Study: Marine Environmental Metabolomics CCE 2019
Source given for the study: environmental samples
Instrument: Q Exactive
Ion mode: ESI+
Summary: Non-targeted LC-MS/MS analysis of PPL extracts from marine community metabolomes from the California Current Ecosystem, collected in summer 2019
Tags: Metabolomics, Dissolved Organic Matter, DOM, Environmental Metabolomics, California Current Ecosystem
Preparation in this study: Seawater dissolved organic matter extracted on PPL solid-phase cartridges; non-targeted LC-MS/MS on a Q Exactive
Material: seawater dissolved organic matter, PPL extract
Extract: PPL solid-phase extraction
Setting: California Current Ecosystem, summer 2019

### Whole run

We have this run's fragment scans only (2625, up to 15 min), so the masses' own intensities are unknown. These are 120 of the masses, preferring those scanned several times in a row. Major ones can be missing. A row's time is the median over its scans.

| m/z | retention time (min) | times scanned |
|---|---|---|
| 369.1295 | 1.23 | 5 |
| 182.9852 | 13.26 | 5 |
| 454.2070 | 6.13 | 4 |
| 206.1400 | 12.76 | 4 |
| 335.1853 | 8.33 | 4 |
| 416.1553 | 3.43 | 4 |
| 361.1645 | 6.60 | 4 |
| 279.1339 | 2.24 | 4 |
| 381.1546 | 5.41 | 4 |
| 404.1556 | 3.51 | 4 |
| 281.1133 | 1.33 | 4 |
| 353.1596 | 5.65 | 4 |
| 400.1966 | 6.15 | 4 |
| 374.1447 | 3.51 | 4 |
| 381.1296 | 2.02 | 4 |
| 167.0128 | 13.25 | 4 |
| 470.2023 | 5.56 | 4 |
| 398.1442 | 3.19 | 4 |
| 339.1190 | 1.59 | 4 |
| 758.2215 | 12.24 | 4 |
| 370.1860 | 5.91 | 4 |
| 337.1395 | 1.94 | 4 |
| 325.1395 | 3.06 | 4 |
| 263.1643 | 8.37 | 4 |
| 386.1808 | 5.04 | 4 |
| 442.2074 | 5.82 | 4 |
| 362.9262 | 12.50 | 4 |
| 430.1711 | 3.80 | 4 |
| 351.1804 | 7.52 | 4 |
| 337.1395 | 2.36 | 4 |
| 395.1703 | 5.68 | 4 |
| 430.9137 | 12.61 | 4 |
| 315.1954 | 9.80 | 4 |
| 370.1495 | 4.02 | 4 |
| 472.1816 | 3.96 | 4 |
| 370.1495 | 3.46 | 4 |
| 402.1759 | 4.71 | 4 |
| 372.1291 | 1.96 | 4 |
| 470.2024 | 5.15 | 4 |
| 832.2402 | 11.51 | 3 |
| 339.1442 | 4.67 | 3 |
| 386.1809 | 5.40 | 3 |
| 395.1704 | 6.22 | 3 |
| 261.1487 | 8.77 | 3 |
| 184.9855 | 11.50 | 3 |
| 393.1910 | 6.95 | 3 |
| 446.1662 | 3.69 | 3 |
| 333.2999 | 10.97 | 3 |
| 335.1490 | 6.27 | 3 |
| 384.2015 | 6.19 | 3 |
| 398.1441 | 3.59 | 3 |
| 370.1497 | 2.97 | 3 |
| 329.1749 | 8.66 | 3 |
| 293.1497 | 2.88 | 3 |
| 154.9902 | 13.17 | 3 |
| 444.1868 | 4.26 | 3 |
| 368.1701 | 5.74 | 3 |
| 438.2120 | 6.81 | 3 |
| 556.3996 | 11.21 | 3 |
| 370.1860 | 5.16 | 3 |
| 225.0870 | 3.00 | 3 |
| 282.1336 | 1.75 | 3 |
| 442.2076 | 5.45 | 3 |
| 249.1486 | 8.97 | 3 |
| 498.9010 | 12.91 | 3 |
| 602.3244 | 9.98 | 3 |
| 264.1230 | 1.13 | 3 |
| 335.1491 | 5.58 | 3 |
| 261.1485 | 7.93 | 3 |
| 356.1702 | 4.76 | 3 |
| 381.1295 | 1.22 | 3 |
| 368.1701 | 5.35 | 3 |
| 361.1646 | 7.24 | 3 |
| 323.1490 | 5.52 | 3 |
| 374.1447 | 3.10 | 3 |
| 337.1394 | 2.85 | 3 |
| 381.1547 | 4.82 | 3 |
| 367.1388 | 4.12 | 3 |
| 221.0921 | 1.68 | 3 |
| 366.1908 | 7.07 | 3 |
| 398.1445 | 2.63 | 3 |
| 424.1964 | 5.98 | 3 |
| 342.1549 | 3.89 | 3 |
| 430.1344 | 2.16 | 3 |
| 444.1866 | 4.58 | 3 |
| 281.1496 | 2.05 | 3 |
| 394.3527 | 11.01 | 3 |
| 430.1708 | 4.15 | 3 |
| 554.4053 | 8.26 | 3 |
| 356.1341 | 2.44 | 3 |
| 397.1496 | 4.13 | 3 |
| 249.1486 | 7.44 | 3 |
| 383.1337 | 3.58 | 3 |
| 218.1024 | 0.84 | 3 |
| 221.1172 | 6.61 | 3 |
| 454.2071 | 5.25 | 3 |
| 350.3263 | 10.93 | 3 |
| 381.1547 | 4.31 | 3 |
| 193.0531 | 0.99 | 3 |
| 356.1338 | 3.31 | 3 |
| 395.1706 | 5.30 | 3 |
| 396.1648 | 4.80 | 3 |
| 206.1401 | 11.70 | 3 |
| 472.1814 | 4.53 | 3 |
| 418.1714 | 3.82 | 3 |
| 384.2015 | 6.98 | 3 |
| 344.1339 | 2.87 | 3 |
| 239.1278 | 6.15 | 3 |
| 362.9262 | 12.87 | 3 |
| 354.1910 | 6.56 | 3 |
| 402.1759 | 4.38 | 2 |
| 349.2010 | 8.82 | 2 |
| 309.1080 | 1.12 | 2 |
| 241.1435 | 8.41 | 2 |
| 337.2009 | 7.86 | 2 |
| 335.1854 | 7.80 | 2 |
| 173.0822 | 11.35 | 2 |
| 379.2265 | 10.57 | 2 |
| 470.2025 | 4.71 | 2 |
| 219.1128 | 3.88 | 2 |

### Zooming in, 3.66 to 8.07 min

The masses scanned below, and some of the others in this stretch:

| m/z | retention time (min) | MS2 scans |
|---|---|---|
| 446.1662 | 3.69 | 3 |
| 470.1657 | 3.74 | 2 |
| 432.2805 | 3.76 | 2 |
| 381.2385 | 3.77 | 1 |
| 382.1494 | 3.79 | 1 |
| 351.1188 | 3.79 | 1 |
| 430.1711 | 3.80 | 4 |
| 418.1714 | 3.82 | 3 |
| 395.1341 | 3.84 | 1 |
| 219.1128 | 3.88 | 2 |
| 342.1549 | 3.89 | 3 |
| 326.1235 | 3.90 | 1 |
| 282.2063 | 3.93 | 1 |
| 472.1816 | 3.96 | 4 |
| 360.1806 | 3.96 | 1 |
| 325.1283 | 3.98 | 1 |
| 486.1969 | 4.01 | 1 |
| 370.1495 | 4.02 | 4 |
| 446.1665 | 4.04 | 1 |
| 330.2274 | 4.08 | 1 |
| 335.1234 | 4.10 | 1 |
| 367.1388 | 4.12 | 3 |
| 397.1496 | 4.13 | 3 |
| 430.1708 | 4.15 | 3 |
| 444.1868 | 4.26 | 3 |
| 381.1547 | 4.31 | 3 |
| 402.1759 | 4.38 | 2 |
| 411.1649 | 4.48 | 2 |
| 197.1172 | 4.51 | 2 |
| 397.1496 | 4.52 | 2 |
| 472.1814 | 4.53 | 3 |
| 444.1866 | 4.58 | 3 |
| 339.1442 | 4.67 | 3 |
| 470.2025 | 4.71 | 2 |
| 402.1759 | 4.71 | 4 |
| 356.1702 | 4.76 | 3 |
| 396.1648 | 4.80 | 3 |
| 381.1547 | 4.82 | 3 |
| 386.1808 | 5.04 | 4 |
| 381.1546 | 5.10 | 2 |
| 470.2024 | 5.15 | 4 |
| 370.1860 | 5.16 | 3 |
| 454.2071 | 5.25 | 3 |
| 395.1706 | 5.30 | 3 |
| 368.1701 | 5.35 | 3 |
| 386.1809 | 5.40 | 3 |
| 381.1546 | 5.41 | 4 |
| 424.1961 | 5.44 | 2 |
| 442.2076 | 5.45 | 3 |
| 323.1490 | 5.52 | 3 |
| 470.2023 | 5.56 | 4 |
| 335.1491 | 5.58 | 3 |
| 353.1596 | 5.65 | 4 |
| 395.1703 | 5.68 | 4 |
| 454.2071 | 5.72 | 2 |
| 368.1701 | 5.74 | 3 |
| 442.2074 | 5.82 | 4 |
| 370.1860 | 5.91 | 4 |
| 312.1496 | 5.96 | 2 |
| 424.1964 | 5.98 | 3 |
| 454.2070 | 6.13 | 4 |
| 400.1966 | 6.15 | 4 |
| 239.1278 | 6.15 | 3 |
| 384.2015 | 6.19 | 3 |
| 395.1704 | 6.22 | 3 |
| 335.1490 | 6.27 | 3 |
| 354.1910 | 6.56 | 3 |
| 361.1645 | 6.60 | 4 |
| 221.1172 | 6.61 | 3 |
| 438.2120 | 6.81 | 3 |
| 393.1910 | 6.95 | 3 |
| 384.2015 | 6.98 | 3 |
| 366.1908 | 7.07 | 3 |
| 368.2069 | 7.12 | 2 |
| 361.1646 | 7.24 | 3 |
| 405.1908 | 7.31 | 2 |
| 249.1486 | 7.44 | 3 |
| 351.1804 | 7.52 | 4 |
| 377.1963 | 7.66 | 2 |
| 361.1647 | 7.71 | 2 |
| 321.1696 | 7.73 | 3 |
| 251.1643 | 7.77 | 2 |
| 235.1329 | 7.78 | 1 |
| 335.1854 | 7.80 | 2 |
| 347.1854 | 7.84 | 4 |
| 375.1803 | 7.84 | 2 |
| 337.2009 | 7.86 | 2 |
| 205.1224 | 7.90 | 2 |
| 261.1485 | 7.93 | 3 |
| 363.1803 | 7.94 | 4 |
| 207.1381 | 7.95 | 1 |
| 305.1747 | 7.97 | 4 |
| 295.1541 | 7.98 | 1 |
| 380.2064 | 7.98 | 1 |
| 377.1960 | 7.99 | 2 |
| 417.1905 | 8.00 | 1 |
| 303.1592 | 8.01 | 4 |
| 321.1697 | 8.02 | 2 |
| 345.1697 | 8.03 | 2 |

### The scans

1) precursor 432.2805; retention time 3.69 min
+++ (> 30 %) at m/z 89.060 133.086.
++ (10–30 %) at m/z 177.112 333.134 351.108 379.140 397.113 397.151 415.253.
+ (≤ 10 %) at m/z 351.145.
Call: Fragment formulas: 415.253 C18H39O10+, 177.112 C8H17O4+, 89.060 C4H9O2+. [M+NH4]+ of C18H38O10; probably Nonaethylene glycol, OCCOCCOCCOCCOCCOCCOCCOCCOCCO or a near isomer. Confidence 0.84. Class: Organooxygen compounds.
Candidates for C18H38O10 [M+NH4]+, with the chance of each: Nonaethylene glycol, OCCOCCOCCOCCOCCOCCOCCOCCOCCO 0.47; not listed 0.53

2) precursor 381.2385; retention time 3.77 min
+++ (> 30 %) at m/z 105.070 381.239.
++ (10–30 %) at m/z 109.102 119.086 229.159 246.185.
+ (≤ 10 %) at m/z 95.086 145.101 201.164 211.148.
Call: Best ion formula, uncertain: C20H33N2O5+. Another ion of the same compound would help confirm this. Confidence 0.79.

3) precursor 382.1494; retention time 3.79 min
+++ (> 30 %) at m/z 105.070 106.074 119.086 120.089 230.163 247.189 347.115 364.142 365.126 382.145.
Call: Peaks explained: 119.086 C9H11+, 105.070 C8H9+. The ion is C18H24NO8+.

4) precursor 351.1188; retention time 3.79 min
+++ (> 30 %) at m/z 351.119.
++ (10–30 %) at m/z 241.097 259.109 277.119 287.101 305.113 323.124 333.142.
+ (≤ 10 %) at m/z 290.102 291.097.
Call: Losses from the precursor: CO to 323.124, C2H4O2 to 291.097, C2H2O3 to 277.119. Tentatively O=C(O)CCC(NC(Cc1c[nH]c2ccc(O)cc12)C(=O)O)C(=O)O (C16H18N2O7, [M+H]+). Confidence 0.57.
Candidates for C16H18N2O7 [M+H]+, with the chance of each: O=C(O)CCC(NC(Cc1c[nH]c2ccc(O)cc12)C(=O)O)C(=O)O 0.57; not listed 0.43

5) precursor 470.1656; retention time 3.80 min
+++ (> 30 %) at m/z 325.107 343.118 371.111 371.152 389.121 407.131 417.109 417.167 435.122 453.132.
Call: Best ion formula, uncertain: C21H28NO11+.

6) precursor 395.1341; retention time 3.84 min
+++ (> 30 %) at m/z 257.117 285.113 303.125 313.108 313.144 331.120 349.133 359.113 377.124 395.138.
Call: Losses from the precursor: H2O to 377.124, 2 H2O to 359.113, CH2O2 + H2O to 331.120. Formula: undetermined. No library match.

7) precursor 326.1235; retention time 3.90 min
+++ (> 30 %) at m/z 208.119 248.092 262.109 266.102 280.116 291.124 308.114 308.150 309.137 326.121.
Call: Losses from the precursor: H2O to 308.114, C2H4O2 to 266.102, CH2O2 + H2O to 262.109. Tentatively O=C(O)CCCC(NC(Cc1ccc(O)cc1)C(=O)O)C(=O)O or a related isomer (C15H19NO7, [M+H]+). Confidence 0.58.
Candidates for C15H19NO7 [M+H]+, with the chance of each: O=C(O)CCCC(NC(Cc1ccc(O)cc1)C(=O)O)C(=O)O 0.28; CC(=O)OC(C)C(NC(Cc1ccc(O)cc1)C(=O)O)C(=O)O 0.18; not listed 0.54

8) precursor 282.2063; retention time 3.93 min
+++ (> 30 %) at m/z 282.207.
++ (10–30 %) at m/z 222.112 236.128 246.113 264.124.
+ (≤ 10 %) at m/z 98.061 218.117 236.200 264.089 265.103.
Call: The ion is C16H28NO3+. This scan alone may not settle the call.

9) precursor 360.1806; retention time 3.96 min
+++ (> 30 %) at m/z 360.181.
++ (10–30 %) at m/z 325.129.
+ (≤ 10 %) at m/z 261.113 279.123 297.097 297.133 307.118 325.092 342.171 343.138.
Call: Losses from the precursor: H2O to 342.171. Formula: undetermined. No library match.

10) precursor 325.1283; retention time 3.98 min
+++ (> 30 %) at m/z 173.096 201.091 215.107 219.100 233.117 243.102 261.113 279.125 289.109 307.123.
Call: Losses from the precursor: 2 H2O to 289.109, CH2O2 + H2O to 261.113. Formula: undetermined. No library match.

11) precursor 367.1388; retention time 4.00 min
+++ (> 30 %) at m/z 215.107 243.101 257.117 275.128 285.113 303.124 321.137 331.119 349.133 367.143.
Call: Losses from the precursor: 2 H2O to 331.119, CH2O2 + H2O to 303.124. Formula: undetermined. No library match.

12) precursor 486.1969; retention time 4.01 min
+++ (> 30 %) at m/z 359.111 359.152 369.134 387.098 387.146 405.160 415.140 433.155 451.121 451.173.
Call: C22H32NO11+; most likely C22H28O11 as [M+NH4]+. No structure assigned.

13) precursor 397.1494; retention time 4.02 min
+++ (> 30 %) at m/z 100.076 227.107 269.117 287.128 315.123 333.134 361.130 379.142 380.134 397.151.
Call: Losses from the precursor: 2 H2O to 361.130, CH2O2 + H2O to 333.134. C19H25O9+; most likely C19H24O9 as [M+H]+. No structure assigned. Confidence 0.96.

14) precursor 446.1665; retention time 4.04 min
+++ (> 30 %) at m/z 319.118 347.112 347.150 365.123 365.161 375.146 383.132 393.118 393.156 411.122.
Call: C19H28NO11+; most likely C19H24O11 as [M+NH4]+. No structure assigned. Confidence 0.90.

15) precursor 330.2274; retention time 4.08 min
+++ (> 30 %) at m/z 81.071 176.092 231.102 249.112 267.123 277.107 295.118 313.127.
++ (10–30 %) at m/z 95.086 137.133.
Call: C17H32NO5+; most likely C17H31NO5 as [M+H]+. No structure assigned. Some main peaks are unassigned, so the spectrum may be mixed.

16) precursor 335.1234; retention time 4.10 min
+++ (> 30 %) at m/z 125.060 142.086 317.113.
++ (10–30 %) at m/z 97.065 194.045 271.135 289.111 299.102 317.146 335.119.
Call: Losses from the precursor: H2O to 317.113, 2 H2O to 299.102. Best ion formula, uncertain: C16H19N2O6+. This scan alone may not settle the call. Confidence 0.78.

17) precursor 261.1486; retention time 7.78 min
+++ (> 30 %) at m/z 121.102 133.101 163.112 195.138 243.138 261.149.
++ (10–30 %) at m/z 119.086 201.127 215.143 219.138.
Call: The ion is C16H21O3+. Confidence 1.00.

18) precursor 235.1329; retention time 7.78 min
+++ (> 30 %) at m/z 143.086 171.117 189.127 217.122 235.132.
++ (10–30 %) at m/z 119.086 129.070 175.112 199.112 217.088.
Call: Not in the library, but it fragments like parthenolide (C=C1C(=O)OC2C1CCC(C)=CCCC1(C)OC21) offset by -14.0157 = -CH2. (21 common, 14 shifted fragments) Likely C14H18O3, observed as [M+H]+. Most simply one CH2 fewer (demethylated form or lower homolog), position undetermined. The scaffold is a hypothesis.

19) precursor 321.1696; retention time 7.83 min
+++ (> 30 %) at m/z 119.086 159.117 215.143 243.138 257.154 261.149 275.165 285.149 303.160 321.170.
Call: C18H25O5+; most likely C18H24O5 as [M+H]+. No structure assigned. Confidence 0.90.

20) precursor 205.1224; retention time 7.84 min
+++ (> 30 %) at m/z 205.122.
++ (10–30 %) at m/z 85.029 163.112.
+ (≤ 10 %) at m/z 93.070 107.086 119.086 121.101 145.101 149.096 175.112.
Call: The ion is C13H17O2+. Confidence 1.00.

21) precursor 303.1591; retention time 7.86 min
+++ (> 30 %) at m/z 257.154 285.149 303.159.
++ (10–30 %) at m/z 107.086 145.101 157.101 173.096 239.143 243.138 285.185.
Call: The ion is C18H23O4+. Confidence 1.00.

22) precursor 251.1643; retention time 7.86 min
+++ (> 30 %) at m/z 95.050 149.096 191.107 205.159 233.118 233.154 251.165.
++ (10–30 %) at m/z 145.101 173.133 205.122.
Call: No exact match. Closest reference: artemisinin, CC1CCC2C(C)C(=O)OC3OC4(C)CCC1C32OO4 ([M+H-H2O]+ 265.1434), shifted by -13.9793 (+H2 -O). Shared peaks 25, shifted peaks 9. Ion formula C15H23O3+. The scaffold is a hypothesis.

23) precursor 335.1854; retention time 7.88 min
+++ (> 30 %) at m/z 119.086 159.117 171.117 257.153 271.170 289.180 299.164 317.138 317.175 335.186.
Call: Fragments: 317.175 C19H25O4+, 289.180 C18H25O3+, 271.170 C18H23O2+, 171.117 C13H15+. The ion is C19H27O5+. Confidence 1.00.

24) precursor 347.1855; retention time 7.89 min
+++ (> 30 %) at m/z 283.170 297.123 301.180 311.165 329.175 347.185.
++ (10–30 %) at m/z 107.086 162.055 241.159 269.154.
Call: The ion is C20H27O5+. Confidence 1.00.

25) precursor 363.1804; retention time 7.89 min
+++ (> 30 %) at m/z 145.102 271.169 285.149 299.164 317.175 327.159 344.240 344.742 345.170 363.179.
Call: C20H27O6+; most likely C20H26O6 as [M+H]+. No structure assigned. Confidence 0.94.

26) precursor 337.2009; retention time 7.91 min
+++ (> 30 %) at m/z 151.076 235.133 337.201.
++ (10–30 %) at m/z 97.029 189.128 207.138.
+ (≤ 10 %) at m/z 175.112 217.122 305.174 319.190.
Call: C19H29O5+; most likely C19H28O5 as [M+H]+. No structure assigned. Confidence 0.83.

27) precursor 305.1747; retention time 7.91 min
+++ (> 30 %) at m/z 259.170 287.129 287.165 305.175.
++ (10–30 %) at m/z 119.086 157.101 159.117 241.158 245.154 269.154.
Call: Fragments: 287.165 C18H23O3+, 269.154 C18H21O2+, 259.170 C17H23O2+, 245.154 C16H21O2+, 241.158 C17H21O+, 159.117 C12H15+. The ion is C18H25O4+. Confidence 1.00.

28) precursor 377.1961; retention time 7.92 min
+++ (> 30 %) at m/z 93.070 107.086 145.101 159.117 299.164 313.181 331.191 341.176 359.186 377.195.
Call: C21H29O6+; most likely C21H28O6 as [M+H]+. No structure assigned. Confidence 0.89. Class: Prenol lipids.

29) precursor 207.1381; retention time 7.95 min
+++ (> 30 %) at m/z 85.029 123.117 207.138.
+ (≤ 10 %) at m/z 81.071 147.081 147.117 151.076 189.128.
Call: The ion is C13H19O2+. Confidence 1.00.

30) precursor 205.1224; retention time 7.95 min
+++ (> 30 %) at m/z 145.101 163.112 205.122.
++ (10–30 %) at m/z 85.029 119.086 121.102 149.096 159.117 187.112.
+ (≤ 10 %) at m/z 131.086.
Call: The ion is C13H17O2+. Confidence 1.00.

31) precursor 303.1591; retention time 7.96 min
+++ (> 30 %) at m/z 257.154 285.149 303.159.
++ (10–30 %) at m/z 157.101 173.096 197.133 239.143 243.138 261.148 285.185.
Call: Peaks explained: 285.149 C18H21O3+, 257.154 C17H21O2+. The ion is C18H23O4+. Confidence 1.00.

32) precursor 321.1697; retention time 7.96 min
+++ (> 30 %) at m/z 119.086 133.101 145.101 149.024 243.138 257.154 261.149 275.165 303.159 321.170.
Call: C18H25O5+; most likely C18H24O5 as [M+H]+. No structure assigned. Confidence 0.90.

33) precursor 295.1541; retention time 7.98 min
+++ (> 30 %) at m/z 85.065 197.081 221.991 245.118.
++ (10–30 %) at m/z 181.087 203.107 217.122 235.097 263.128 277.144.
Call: Losses from the precursor: H2O to 277.144, CH4O to 263.128. Fragment formulas: 245.118 C15H17O3+, 197.081 C10H13O4+, 85.065 C5H9O+. C16H23O5+; most likely C16H22O5 as [M+H]+. No structure assigned. Confidence 0.78.
Candidates for C16H22O5 [M+H]+, with the chance of each: COC1=C(OC)C(=O)C(CC=C(C)CCCO)=C(C)C1=O 0.21; not listed 0.79

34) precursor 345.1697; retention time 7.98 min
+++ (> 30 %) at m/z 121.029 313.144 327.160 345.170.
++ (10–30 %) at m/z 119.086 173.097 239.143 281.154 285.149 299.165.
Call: The ion is C20H25O5+. Confidence 1.00.

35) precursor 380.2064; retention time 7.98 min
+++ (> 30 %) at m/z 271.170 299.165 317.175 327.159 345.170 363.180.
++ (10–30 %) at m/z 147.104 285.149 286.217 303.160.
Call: The ion is C20H30NO6+. Confidence 1.00.

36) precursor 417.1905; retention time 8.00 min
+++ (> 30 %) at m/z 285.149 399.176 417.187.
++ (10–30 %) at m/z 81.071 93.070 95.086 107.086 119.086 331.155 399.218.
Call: Losses from the precursor: C5H8O4 to 285.149. By mass alone: 119.086 C9H11+, 107.086 C8H11+, 95.086 C7H11+, 93.070 C7H9+. Formula: undetermined. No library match.

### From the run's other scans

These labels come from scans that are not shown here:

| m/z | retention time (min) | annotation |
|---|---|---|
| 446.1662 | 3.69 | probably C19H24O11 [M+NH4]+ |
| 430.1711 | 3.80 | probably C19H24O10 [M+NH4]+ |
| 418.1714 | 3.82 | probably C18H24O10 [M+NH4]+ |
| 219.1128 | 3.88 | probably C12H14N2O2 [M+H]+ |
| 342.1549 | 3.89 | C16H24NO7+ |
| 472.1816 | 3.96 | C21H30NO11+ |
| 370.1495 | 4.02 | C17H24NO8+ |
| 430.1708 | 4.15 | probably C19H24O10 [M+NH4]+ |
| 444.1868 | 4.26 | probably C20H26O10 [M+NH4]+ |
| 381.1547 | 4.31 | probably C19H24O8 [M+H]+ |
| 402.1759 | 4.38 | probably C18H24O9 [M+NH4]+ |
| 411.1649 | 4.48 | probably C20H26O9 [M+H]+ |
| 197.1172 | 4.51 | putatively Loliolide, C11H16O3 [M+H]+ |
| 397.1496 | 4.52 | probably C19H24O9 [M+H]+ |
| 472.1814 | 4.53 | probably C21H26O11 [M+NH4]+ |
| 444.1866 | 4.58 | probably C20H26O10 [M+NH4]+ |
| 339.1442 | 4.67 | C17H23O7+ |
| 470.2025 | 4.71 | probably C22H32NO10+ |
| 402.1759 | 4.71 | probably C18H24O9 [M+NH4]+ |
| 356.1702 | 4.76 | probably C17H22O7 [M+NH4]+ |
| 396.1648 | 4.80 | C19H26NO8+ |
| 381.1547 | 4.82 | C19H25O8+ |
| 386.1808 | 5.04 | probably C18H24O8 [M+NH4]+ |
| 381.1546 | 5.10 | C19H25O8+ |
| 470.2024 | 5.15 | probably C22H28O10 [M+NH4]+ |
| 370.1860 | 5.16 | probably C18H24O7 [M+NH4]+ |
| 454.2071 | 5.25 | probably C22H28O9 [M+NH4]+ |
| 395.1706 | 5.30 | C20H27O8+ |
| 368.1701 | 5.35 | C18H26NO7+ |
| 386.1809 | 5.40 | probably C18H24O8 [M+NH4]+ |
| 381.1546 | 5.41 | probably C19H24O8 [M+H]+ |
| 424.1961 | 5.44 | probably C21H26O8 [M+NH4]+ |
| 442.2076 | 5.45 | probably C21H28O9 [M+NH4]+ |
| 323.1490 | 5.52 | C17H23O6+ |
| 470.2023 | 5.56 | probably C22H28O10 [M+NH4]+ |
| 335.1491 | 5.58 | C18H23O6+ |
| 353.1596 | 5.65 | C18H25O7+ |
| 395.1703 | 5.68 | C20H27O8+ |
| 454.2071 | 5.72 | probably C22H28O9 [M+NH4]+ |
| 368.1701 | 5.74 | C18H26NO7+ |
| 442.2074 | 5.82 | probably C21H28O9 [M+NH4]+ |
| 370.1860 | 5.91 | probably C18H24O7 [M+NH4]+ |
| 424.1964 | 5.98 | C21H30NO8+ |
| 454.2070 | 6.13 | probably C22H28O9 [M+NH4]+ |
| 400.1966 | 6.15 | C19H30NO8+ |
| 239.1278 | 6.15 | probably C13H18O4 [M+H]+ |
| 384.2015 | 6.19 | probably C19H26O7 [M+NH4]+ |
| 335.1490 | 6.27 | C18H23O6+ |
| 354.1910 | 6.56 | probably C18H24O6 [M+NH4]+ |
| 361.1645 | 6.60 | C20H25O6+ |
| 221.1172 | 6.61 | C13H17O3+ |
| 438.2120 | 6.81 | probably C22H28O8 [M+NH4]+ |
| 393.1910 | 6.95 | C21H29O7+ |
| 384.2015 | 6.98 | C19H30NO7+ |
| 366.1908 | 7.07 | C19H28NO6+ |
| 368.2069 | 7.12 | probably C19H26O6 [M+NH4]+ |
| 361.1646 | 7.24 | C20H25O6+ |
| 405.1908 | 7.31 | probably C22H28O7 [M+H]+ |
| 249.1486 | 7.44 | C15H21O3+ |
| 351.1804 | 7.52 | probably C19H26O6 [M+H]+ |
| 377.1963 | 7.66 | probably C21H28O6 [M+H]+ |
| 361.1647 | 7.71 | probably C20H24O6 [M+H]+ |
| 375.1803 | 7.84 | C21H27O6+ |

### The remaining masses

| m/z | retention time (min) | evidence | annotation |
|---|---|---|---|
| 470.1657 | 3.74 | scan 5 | tentatively C21H28NO11+ |
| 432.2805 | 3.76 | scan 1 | likely Nonaethylene glycol or an isomer, C18H38O10 [M+NH4]+, usually a lab contaminant |
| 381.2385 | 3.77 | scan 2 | tentatively C20H33N2O5+ |
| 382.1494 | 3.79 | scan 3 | probably C18H24NO8+ |
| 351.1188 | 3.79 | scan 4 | tentatively O=C(O)CCC(NC(Cc1c[nH]c2ccc(O)cc12)C(=O)O)C(=O)O, C16H18N2O7 [M+H]+ |
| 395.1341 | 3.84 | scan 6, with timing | probably [M+H-H2O]+ of the molecule that gives 430.1711 (C19H24O10) |
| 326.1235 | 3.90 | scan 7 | tentatively O=C(O)CCCC(NC(Cc1ccc(O)cc1)C(=O)O)C(=O)O or an isomer, C15H19NO7 [M+H]+ |
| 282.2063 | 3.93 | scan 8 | probably C16H28NO3+ |
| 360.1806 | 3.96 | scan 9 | unassigned |
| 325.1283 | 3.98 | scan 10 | unassigned |
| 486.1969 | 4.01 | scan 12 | probably C22H28O11 [M+NH4]+ |
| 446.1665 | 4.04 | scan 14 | probably C19H24O11 [M+NH4]+ |
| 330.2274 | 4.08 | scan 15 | probably C17H31NO5 [M+H]+ (the spectrum may be mixed) |
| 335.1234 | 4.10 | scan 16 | tentatively C16H19N2O6+ |
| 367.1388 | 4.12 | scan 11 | unassigned |
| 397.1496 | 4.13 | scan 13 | probably C19H24O9 [M+H]+ |
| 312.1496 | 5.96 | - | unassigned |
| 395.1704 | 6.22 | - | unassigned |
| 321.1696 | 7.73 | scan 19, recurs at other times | probably C18H24O5 [M+H]+ (perhaps background, or a peak's tail) |
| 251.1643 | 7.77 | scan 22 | C15H23O3+ |
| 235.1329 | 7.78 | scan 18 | probably C14H18O3 [M+H]+ |
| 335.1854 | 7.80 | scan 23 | C19H27O5+ |
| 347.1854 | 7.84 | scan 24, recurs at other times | C20H27O5+ (perhaps background, or a peak's tail) |
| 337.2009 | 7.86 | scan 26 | probably C19H28O5 [M+H]+ |
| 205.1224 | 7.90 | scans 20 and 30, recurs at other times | C13H17O2+ (perhaps background, or a peak's tail) |
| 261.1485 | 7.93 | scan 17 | C16H21O3+ |
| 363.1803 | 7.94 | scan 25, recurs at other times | probably C20H26O6 [M+H]+ (perhaps background, or a peak's tail) |
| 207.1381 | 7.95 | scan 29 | C13H19O2+ |
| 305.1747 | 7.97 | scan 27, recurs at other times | C18H25O4+ (perhaps background, or a peak's tail) |
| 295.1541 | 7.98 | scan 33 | probably C16H22O5 [M+H]+ |
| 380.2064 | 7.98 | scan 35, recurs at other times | C20H30NO6+ (perhaps background, or a peak's tail) |
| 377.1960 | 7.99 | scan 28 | probably C21H28O6 [M+H]+ |
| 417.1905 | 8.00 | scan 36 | unassigned |
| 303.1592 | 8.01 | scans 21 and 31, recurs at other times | C18H23O4+ (perhaps background, or a peak's tail) |
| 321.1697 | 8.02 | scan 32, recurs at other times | probably C18H24O5 [M+H]+ (perhaps background, or a peak's tail) |
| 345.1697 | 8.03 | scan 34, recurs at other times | C20H25O5+ (perhaps background, or a peak's tail) |

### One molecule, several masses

- At 3.80 min, 2 masses probably come from one molecule, C19H24O10: 430.1711 [M+NH4]+ and 395.1341 [M+H-H2O]+.